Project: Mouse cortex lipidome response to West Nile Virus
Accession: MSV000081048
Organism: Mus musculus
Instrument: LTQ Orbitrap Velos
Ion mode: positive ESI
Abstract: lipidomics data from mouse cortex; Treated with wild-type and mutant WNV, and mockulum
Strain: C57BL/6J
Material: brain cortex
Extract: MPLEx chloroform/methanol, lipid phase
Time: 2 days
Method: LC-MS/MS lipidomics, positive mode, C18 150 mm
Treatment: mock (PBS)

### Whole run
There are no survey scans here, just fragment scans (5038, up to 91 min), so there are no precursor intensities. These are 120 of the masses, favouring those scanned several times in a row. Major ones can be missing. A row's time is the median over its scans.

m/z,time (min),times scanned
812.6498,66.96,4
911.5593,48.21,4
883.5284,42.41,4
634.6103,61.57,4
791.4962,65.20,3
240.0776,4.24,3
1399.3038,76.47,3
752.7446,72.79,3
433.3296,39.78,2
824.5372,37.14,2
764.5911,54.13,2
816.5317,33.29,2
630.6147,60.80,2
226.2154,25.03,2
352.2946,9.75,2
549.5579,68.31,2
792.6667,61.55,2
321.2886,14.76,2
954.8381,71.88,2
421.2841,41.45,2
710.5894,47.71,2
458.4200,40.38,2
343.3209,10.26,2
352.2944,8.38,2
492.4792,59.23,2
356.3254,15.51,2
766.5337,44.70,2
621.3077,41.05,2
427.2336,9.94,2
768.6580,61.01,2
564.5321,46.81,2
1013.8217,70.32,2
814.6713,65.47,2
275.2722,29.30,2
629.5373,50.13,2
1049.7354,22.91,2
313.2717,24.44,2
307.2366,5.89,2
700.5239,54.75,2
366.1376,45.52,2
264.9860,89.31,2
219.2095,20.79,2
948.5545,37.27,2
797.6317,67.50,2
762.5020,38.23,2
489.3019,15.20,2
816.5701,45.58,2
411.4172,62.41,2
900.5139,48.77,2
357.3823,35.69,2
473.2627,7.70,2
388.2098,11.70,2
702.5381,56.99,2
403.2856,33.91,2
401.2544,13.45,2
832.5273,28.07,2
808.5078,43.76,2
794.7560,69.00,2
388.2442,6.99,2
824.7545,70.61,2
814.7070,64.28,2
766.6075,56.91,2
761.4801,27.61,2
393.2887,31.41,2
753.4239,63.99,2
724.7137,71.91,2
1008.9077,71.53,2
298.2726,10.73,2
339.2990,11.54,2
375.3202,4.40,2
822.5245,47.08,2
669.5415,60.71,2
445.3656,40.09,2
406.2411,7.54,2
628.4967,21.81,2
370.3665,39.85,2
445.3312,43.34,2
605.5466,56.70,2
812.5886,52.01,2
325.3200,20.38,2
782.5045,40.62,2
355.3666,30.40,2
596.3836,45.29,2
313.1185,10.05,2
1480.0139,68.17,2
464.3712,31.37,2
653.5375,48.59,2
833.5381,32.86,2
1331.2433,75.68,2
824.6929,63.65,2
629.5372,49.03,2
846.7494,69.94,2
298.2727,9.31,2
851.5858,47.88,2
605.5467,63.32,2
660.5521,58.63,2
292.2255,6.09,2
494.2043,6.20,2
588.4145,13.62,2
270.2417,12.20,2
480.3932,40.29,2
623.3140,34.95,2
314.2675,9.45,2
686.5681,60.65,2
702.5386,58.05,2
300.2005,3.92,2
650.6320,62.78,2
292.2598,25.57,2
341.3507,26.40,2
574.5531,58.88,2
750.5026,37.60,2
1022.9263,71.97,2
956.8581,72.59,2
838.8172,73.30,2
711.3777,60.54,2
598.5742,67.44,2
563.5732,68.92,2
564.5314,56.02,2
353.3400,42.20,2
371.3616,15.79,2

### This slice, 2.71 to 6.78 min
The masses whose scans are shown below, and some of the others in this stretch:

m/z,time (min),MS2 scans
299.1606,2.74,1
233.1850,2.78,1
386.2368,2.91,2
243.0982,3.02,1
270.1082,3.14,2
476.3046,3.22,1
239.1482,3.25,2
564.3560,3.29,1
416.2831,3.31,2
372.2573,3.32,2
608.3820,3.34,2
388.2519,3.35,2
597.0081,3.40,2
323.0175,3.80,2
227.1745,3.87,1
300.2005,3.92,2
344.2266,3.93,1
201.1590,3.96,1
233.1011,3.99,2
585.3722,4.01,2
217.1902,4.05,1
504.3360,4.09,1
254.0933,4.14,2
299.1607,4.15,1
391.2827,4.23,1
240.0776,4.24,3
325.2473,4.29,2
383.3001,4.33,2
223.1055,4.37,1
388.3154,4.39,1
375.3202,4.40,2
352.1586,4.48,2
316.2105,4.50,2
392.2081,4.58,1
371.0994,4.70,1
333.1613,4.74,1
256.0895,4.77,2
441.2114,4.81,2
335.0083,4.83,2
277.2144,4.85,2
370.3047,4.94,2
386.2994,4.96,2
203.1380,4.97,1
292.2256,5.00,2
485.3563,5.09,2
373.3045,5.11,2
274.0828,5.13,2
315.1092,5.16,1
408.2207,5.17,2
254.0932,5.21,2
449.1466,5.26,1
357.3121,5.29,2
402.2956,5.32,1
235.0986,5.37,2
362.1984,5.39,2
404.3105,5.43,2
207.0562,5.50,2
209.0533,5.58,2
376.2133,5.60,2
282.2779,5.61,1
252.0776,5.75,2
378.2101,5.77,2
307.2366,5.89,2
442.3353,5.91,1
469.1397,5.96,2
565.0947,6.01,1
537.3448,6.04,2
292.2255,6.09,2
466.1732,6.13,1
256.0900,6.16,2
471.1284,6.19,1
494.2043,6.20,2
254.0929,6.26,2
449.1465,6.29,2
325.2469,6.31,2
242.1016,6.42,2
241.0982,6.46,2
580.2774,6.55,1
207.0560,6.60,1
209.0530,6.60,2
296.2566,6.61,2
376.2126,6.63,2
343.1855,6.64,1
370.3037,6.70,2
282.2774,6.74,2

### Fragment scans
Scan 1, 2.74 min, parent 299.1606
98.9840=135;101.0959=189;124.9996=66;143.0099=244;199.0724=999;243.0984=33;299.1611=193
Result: Peaks explained: 199.0724 C6H16O5P+, 143.0099 C2H8O5P+, 101.0959 C6H13O+, 98.9840 H4O4P+. [M+H]+ of C12H27O6P; a weak lead is Bis(2-butoxyethyl) hydrogen phosphate, CCCCOCCOP(=O)(O)OCCOCCCC or something close to it. Estimated probability 0.70. Likely class: Organic phosphoric acids and derivatives.
Candidates for C12H27O6P [M+H]+, with the chance of each:
Bis(2-butoxyethyl) hydrogen phosphate, CCCCOCCOP(=O)(O)OCCOCCCC: 0.26
bis(1-butoxyethyl) hydrogen phosphate, CCCCOC(C)OP(=O)(O)OC(C)OCCCC: 0.03
none of these: 0.71

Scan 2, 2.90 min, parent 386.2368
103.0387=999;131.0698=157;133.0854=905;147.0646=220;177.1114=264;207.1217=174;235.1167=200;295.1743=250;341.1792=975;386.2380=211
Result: Fragment formulas: 341.1792 C14H29O9+, 295.1743 C13H27O7+, 177.1114 C8H17O4+, 147.0646 C6H11O4+, 133.0854 C6H13O3+, 103.0387 C4H7O3+. Tentative composition C16H36NO9+. Estimated probability 0.75.

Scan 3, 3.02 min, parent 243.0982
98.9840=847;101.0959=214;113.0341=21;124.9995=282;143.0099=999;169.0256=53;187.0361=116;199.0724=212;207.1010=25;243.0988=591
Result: Fragment formulas: 143.0099 C2H8O5P+, 124.9995 C2H6O4P+, 101.0959 C6H13O+, 98.9840 H4O4P+. Tentatively 2-butoxyethyl 2-hydroxyethyl hydrogen phosphate, CCCCOCCOP(=O)(O)OCCO (C8H19O6P, [M+H]+). Estimated probability 0.61. Likely class: Organic phosphoric acids and derivatives.
Candidates for C8H19O6P [M+H]+, with the chance of each:
2-butoxyethyl 2-hydroxyethyl hydrogen phosphate, CCCCOCCOP(=O)(O)OCCO: 0.61
none of these: 0.39

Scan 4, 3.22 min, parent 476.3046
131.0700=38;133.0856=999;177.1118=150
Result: Likely decaethylene glycol, OCCOCCOCCOCCOCCOCCOCCOCCOCCOCCO (C20H42O11, [M+NH4]+). Estimated probability 0.80. Likely class: Organooxygen compounds.
Candidates for C20H42O11 [M+NH4]+, with the chance of each:
decaethylene glycol, OCCOCCOCCOCCOCCOCCOCCOCCOCCOCCO: 0.80
none of these: 0.20

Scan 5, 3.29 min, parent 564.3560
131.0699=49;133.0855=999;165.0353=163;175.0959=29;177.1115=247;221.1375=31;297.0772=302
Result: Assigned product ions: 177.1115 C8H17O4+, 133.0855 C6H13O3+, 131.0699 C6H11O3+. Likely dodecaethylene glycol, OCCOCCOCCOCCOCCOCCOCCOCCOCCOCCOCCOCCO (C24H50O13, [M+NH4]+). Estimated probability 0.89. Likely class: Organooxygen compounds.
Candidates for C24H50O13 [M+NH4]+, with the chance of each:
dodecaethylene glycol, OCCOCCOCCOCCOCCOCCOCCOCCOCCOCCOCCOCCO: 0.89
none of these: 0.11

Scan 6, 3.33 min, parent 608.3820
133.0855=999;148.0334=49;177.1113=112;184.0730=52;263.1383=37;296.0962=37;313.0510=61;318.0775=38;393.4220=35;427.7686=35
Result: Assigned product ions: 177.1113 C8H17O4+, 133.0855 C6H13O3+. Likely HO-PEG13-OH, OCCOCCOCCOCCOCCOCCOCCOCCOCCOCCOCCOCCOCCO (C26H54O14, [M+NH4]+). Estimated probability 0.88. Likely class: Organooxygen compounds.
Candidates for C26H54O14 [M+NH4]+, with the chance of each:
HO-PEG13-OH, OCCOCCOCCOCCOCCOCCOCCOCCOCCOCCOCCOCCOCCO: 0.88
none of these: 0.12

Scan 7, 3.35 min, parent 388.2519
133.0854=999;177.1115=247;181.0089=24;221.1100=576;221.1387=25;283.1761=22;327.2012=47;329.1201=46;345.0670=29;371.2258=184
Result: Neutral losses: NH3 to 371.2258. Low-mass fragments fit 133.0854 C6H13O3+. Possible markers: 133.0854 (polyethylene glycol unit).

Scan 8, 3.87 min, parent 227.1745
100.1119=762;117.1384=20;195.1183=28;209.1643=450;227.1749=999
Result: Peaks explained: 209.1643 C12H21N2O+, 100.1119 C6H14N+. Composition C12H23N2O2+; not identified further. Estimated probability 1.00.

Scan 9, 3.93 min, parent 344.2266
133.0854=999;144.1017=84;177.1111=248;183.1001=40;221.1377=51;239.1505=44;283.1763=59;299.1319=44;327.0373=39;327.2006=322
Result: Fragments: 327.2006 C14H31O8+, 177.1111 C8H17O4+, 133.0854 C6H13O3+. Best structure, with high confidence: heptaethylene glycol, OCCOCCOCCOCCOCCOCCOCCO (C14H30O8, [M+NH4]+). Estimated probability 0.98. Likely class: Organooxygen compounds.
Candidates for C14H30O8 [M+NH4]+, with the chance of each:
heptaethylene glycol, OCCOCCOCCOCCOCCOCCOCCO: 0.98
none of these: 0.02

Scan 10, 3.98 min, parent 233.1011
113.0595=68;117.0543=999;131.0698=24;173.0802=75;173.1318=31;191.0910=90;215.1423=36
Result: Composition C10H17O6+; not identified further. Estimated probability 1.00.

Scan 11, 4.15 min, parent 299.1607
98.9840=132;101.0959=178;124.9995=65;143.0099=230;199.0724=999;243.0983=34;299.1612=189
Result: Fragment formulas: 199.0724 C6H16O5P+, 143.0099 C2H8O5P+. [M+H]+ of C12H27O6P; a weak lead is Bis(2-butoxyethyl) hydrogen phosphate, CCCCOCCOP(=O)(O)OCCOCCCC or something close to it. Estimated probability 0.70. Likely class: Organic phosphoric acids and derivatives.
Candidates for C12H27O6P [M+H]+, with the chance of each:
Bis(2-butoxyethyl) hydrogen phosphate, CCCCOCCOP(=O)(O)OCCOCCCC: 0.26
bis(1-butoxyethyl) hydrogen phosphate, CCCCOC(C)OP(=O)(O)OC(C)OCCCC: 0.03
none of these: 0.71

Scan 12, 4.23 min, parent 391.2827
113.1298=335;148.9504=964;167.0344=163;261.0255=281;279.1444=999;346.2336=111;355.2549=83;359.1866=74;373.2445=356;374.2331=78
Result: Tentative composition C24H39O4+. Some main peaks are unassigned, so the spectrum may be mixed.

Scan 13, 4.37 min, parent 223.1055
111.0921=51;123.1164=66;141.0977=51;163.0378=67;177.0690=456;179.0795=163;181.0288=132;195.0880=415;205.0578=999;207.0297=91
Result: Low-mass fragments fit 123.1164 C9H15+, 111.0921 C6H11N2+.

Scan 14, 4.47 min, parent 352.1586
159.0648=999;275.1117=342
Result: Peaks explained: 275.1117 C12H19O7+, 159.0648 C7H11O4+. Ion C14H26NO9+, likely [M+NH4]+ of C14H22O9; structure open. Estimated probability 1.00.
Candidates for C14H22O9 [M+NH4]+, with the chance of each:
[2-acetyloxy-3-(2,3-diacetyloxypropoxy)propyl] acetate, CC(=O)OCC(COCC(COC(C)=O)OC(C)=O)OC(C)=O: 0.45
CC(=O)OCC(COC(C)=O)OC(COC(C)=O)COC(C)=O: 0.13
CC(=O)OCC(COC(C)=O)OCC(COC(C)=O)OC(C)=O: 0.09
none of these: 0.33

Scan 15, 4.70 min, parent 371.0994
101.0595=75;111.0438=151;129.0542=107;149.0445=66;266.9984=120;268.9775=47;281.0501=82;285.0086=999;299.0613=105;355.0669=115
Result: Low-mass fragments fit 129.0542 C6H9O3+, 111.0438 C6H7O2+, 101.0595 C5H9O2+.

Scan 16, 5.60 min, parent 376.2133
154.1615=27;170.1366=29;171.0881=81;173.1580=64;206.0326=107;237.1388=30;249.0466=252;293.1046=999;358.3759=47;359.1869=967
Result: Tentative composition C21H31ClN3O+. This scan alone may not settle the call. Some main peaks are unassigned, so the spectrum may be mixed.

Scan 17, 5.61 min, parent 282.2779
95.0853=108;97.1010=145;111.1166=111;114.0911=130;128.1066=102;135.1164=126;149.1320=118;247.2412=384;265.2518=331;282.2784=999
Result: Assigned product ions: 265.2518 C18H33O+, 247.2412 C18H31+, 114.0911 C6H12NO+, 97.1010 C7H13+. A weak lead: FA 18:1 amide, C18H35NO, [M+H]+. Estimated probability 0.50.

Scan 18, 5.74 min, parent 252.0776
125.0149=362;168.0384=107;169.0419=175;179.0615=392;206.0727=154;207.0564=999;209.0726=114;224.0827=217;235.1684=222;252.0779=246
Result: Fragment formulas: 224.0827 C12H15ClNO+, 207.0564 C12H12ClO+, 206.0727 C12H13ClN+, 179.0615 C11H12Cl+, 169.0419 C9H10ClO+, 125.0149 C7H6Cl+. Ion C13H15ClNO2+, likely [M+H]+ of C13H14ClNO2; structure open. Estimated probability 0.86. Likely class: Benzene and substituted derivatives.
Candidates for C13H14ClNO2 [M+H]+, with the chance of each:
N-[(1S)-1-(2-chlorophenyl)-2-oxocyclohexyl]formamide, O=CNC1(c2ccccc2Cl)CCCCC1=O (in silico): 0.20
none of these: 0.80

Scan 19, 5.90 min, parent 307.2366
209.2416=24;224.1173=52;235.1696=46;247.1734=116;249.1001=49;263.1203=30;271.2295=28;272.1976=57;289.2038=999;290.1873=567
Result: Composition C18H31N2O2+; not identified further. This scan alone may not settle the call. Estimated probability 0.98.

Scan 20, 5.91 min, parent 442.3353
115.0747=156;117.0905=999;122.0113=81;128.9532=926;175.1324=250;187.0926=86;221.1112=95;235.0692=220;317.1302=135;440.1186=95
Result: [M+NH4]+ of C21H44O8; a weak lead is PPG (7), CC(O)COC(C)COC(C)COC(C)COC(C)COC(C)COC(C)CO or something close to it. This scan alone may not settle the call. Estimated probability 0.66.
Candidates for C21H44O8 [M+NH4]+, with the chance of each:
PPG (7), CC(O)COC(C)COC(C)COC(C)COC(C)COC(C)COC(C)CO: 0.28
none of these: 0.72

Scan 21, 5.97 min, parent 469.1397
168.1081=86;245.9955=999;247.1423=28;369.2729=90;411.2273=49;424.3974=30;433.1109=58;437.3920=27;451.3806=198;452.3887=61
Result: Likely Norketamine, NC1(c2ccccc2Cl)CCCCC1=O (C12H14ClNO, [2M+Na]+). Another ion of the same compound would help confirm this. Estimated probability 0.75.

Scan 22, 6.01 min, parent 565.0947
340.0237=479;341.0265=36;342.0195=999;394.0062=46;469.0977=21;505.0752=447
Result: Neutral losses: C2H4O2 to 505.0752.

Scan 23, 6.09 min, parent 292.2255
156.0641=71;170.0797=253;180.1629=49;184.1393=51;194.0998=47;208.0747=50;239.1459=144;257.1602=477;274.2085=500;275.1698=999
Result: Tentative composition C18H30NO2+. Some main peaks are unassigned, so the spectrum may be mixed.

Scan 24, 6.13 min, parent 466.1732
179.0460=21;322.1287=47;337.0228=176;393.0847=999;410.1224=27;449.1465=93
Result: No annotation.

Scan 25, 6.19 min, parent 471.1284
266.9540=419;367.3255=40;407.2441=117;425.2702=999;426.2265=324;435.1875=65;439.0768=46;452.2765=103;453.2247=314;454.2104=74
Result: Likely siloxane background ion. This scan alone may not settle the call. Estimated probability 0.93.

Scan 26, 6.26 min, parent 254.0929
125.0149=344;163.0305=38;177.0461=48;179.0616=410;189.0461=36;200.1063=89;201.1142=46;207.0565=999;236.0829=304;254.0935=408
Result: Assigned ions: 236.0829 C13H15ClNO+, 207.0565 C12H12ClO+, 179.0616 C11H12Cl+, 125.0149 C7H6Cl+. Tentatively 2-(2-chlorophenyl)-2-[hydroxy(methyl)amino]cyclohexan-1-one, CN(O)C1(c2ccccc2Cl)CCCCC1=O (C13H16ClNO2, [M+H]+). Estimated probability 0.56. Likely class: Benzene and substituted derivatives.
Candidates for C13H16ClNO2 [M+H]+, with the chance of each:
2-(2-chlorophenyl)-2-[hydroxy(methyl)amino]cyclohexan-1-one, CN(O)C1(c2ccccc2Cl)CCCCC1=O: 0.56
Cyclohexanone, 2-(2-chlorophenyl)-6-hydroxy-2-(methylamino), CNC1(c2ccccc2Cl)CCCC(O)C1=O: 0.14
none of these: 0.30

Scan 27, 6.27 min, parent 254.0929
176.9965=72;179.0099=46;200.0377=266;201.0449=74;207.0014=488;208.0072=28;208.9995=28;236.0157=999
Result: Composition C13H17ClNO2+; not identified further. This scan alone may not settle the call. Some main peaks are unassigned, so the spectrum may be mixed.

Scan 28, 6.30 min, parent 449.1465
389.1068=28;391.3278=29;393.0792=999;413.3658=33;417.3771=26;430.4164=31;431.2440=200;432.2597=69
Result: Tentative composition C19H31O8P2+. This scan alone may not settle the call. Some main peaks are unassigned, so the spectrum may be mixed.

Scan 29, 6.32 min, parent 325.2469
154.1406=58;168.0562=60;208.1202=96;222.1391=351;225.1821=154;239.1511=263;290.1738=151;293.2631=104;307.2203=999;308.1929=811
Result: Composition C18H33N2O3+; not identified further. This scan alone may not settle the call. Some main peaks are unassigned, so the spectrum may be mixed.

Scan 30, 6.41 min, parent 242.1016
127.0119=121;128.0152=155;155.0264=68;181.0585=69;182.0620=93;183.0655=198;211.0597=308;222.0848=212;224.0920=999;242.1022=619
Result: Tentative composition C11H16NO5+. This scan alone may not settle the call. Estimated probability 0.70.

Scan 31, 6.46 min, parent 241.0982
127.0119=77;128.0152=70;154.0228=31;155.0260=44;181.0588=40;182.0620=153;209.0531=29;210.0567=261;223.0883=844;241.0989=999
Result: Neutral losses: H2O to 223.0883, CH5N to 210.0567.

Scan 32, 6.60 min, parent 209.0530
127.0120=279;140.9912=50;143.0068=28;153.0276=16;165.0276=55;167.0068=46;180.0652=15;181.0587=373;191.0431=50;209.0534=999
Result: Tentative composition C12H12ClO+. The selected precursor is its M+2 isotope peak.

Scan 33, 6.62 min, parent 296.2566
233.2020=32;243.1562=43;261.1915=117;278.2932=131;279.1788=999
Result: Tentative composition C18H34NO2+. Some main peaks are unassigned, so the spectrum may be mixed.

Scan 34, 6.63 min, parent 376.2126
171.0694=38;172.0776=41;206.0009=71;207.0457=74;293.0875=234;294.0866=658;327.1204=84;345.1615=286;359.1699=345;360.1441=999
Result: Tentative composition C21H31ClN3O+. This scan alone may not settle the call. Some main peaks are unassigned, so the spectrum may be mixed.

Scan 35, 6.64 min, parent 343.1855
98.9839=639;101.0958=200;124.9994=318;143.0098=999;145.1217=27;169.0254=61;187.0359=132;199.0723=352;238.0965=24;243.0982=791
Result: Assigned product ions: 243.0982 C8H20O6P+, 199.0723 C6H16O5P+, 143.0098 C2H8O5P+, 124.9994 C2H6O4P+, 101.0958 C6H13O+, 98.9839 H4O4P+. Tentatively bis(2-butoxyethyl) 2-hydroxyethyl phosphate, CCCCOCCOP(=O)(OCCO)OCCOCCCC (C14H31O7P, [M+H]+). Estimated probability 0.63. Likely class: Organic phosphoric acids and derivatives.
Candidates for C14H31O7P [M+H]+, with the chance of each:
bis(2-butoxyethyl) 2-hydroxyethyl phosphate, CCCCOCCOP(=O)(OCCO)OCCOCCCC: 0.63
CCCCOCCOCCOP(=O)(O)OCCOCCCC (in silico): 0.05
none of these: 0.32

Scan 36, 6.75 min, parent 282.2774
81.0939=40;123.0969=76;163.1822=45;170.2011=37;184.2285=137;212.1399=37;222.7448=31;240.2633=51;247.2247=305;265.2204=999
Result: Tentative composition C18H36NO+. Some main peaks are unassigned, so the spectrum may be mixed.

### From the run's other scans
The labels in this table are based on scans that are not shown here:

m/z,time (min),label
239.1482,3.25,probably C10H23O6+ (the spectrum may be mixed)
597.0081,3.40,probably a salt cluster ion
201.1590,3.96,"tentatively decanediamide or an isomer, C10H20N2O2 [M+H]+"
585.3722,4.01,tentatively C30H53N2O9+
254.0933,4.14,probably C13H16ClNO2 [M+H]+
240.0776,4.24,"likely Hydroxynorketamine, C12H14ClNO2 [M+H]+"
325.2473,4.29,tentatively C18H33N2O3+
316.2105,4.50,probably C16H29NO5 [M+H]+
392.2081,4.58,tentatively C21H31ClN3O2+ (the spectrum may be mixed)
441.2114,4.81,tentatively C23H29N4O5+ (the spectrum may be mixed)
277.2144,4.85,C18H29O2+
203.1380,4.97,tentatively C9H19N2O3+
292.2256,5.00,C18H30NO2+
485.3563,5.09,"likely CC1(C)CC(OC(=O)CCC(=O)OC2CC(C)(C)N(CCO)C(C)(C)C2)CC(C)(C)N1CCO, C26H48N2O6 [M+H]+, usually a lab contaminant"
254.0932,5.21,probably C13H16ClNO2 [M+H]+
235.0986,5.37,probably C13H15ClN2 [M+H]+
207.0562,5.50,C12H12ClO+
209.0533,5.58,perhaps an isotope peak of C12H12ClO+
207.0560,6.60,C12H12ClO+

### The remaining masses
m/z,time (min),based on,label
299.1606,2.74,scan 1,"tentatively Bis(2-butoxyethyl) hydrogen phosphate or an isomer, C12H27O6P [M+H]+, usually a lab contaminant"
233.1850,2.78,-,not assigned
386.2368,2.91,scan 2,tentatively C16H36NO9+
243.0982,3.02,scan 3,"tentatively 2-butoxyethyl 2-hydroxyethyl hydrogen phosphate, C8H19O6P [M+H]+, usually a lab contaminant"
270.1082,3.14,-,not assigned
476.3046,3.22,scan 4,"likely decaethylene glycol, C20H42O11 [M+NH4]+, usually a lab contaminant"
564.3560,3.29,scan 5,"likely dodecaethylene glycol, C24H50O13 [M+NH4]+, usually a lab contaminant"
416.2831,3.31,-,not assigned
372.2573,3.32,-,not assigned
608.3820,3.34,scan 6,"likely HO-PEG13-OH, C26H54O14 [M+NH4]+, usually a lab contaminant"
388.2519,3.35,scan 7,not assigned
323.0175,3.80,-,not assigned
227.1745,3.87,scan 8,C12H23N2O2+
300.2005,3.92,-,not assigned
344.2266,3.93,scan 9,"heptaethylene glycol, C14H30O8 [M+NH4]+, usually a lab contaminant"
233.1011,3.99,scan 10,C10H17O6+
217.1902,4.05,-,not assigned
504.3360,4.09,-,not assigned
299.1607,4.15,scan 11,"tentatively Bis(2-butoxyethyl) hydrogen phosphate or an isomer, C12H27O6P [M+H]+, usually a lab contaminant"
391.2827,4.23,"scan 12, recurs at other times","tentatively C24H39O4+ (the spectrum may be mixed) (perhaps background, or a peak's tail)"
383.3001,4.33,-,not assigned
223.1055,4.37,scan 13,not assigned
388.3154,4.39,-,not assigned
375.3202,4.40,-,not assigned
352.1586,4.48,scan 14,probably C14H22O9 [M+NH4]+
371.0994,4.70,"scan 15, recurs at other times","not assigned (perhaps background, or a peak's tail)"
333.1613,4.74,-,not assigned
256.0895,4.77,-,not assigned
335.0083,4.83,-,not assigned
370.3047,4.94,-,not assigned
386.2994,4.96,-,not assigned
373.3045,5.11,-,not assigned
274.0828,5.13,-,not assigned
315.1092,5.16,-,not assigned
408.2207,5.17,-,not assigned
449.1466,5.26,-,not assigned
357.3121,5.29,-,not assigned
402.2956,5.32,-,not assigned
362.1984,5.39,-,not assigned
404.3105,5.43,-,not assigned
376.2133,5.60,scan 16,tentatively C21H31ClN3O+ (the spectrum may be mixed)
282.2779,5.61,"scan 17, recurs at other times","tentatively FA 18:1 amide, C18H35NO [M+H]+, usually a lab contaminant (perhaps background, or a peak's tail)"
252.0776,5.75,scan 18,probably C13H14ClNO2 [M+H]+
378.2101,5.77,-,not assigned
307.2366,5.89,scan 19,probably C18H31N2O2+
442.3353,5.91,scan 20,"tentatively PPG (7) or an isomer, C21H44O8 [M+NH4]+, usually a lab contaminant"
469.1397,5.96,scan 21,"likely Norketamine, C12H14ClNO [2M+Na]+"
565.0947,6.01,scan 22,not assigned
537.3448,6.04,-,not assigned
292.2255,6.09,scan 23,tentatively C18H30NO2+ (the spectrum may be mixed)
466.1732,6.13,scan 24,not assigned
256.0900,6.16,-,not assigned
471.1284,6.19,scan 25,probably a siloxane background ion
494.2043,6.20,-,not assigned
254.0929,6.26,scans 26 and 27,"tentatively 2-(2-chlorophenyl)-2-[hydroxy(methyl)amino]cyclohexan-1-one, C13H16ClNO2 [M+H]+"
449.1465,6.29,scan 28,tentatively C19H31O8P2+ (the spectrum may be mixed)
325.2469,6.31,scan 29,probably C18H33N2O3+ (the spectrum may be mixed)
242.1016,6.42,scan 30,tentatively C11H16NO5+
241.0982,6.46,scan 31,not assigned
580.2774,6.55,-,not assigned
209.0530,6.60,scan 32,perhaps an isotope peak of C12H12ClO+
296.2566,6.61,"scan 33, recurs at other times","tentatively C18H34NO2+ (the spectrum may be mixed) (perhaps background, or a peak's tail)"
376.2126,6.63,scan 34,tentatively C21H31ClN3O+ (the spectrum may be mixed)
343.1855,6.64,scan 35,"tentatively bis(2-butoxyethyl) 2-hydroxyethyl phosphate, C14H31O7P [M+H]+, usually a lab contaminant"
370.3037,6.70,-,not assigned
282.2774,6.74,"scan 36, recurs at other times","tentatively C18H36NO+ (the spectrum may be mixed) (perhaps background, or a peak's tail)"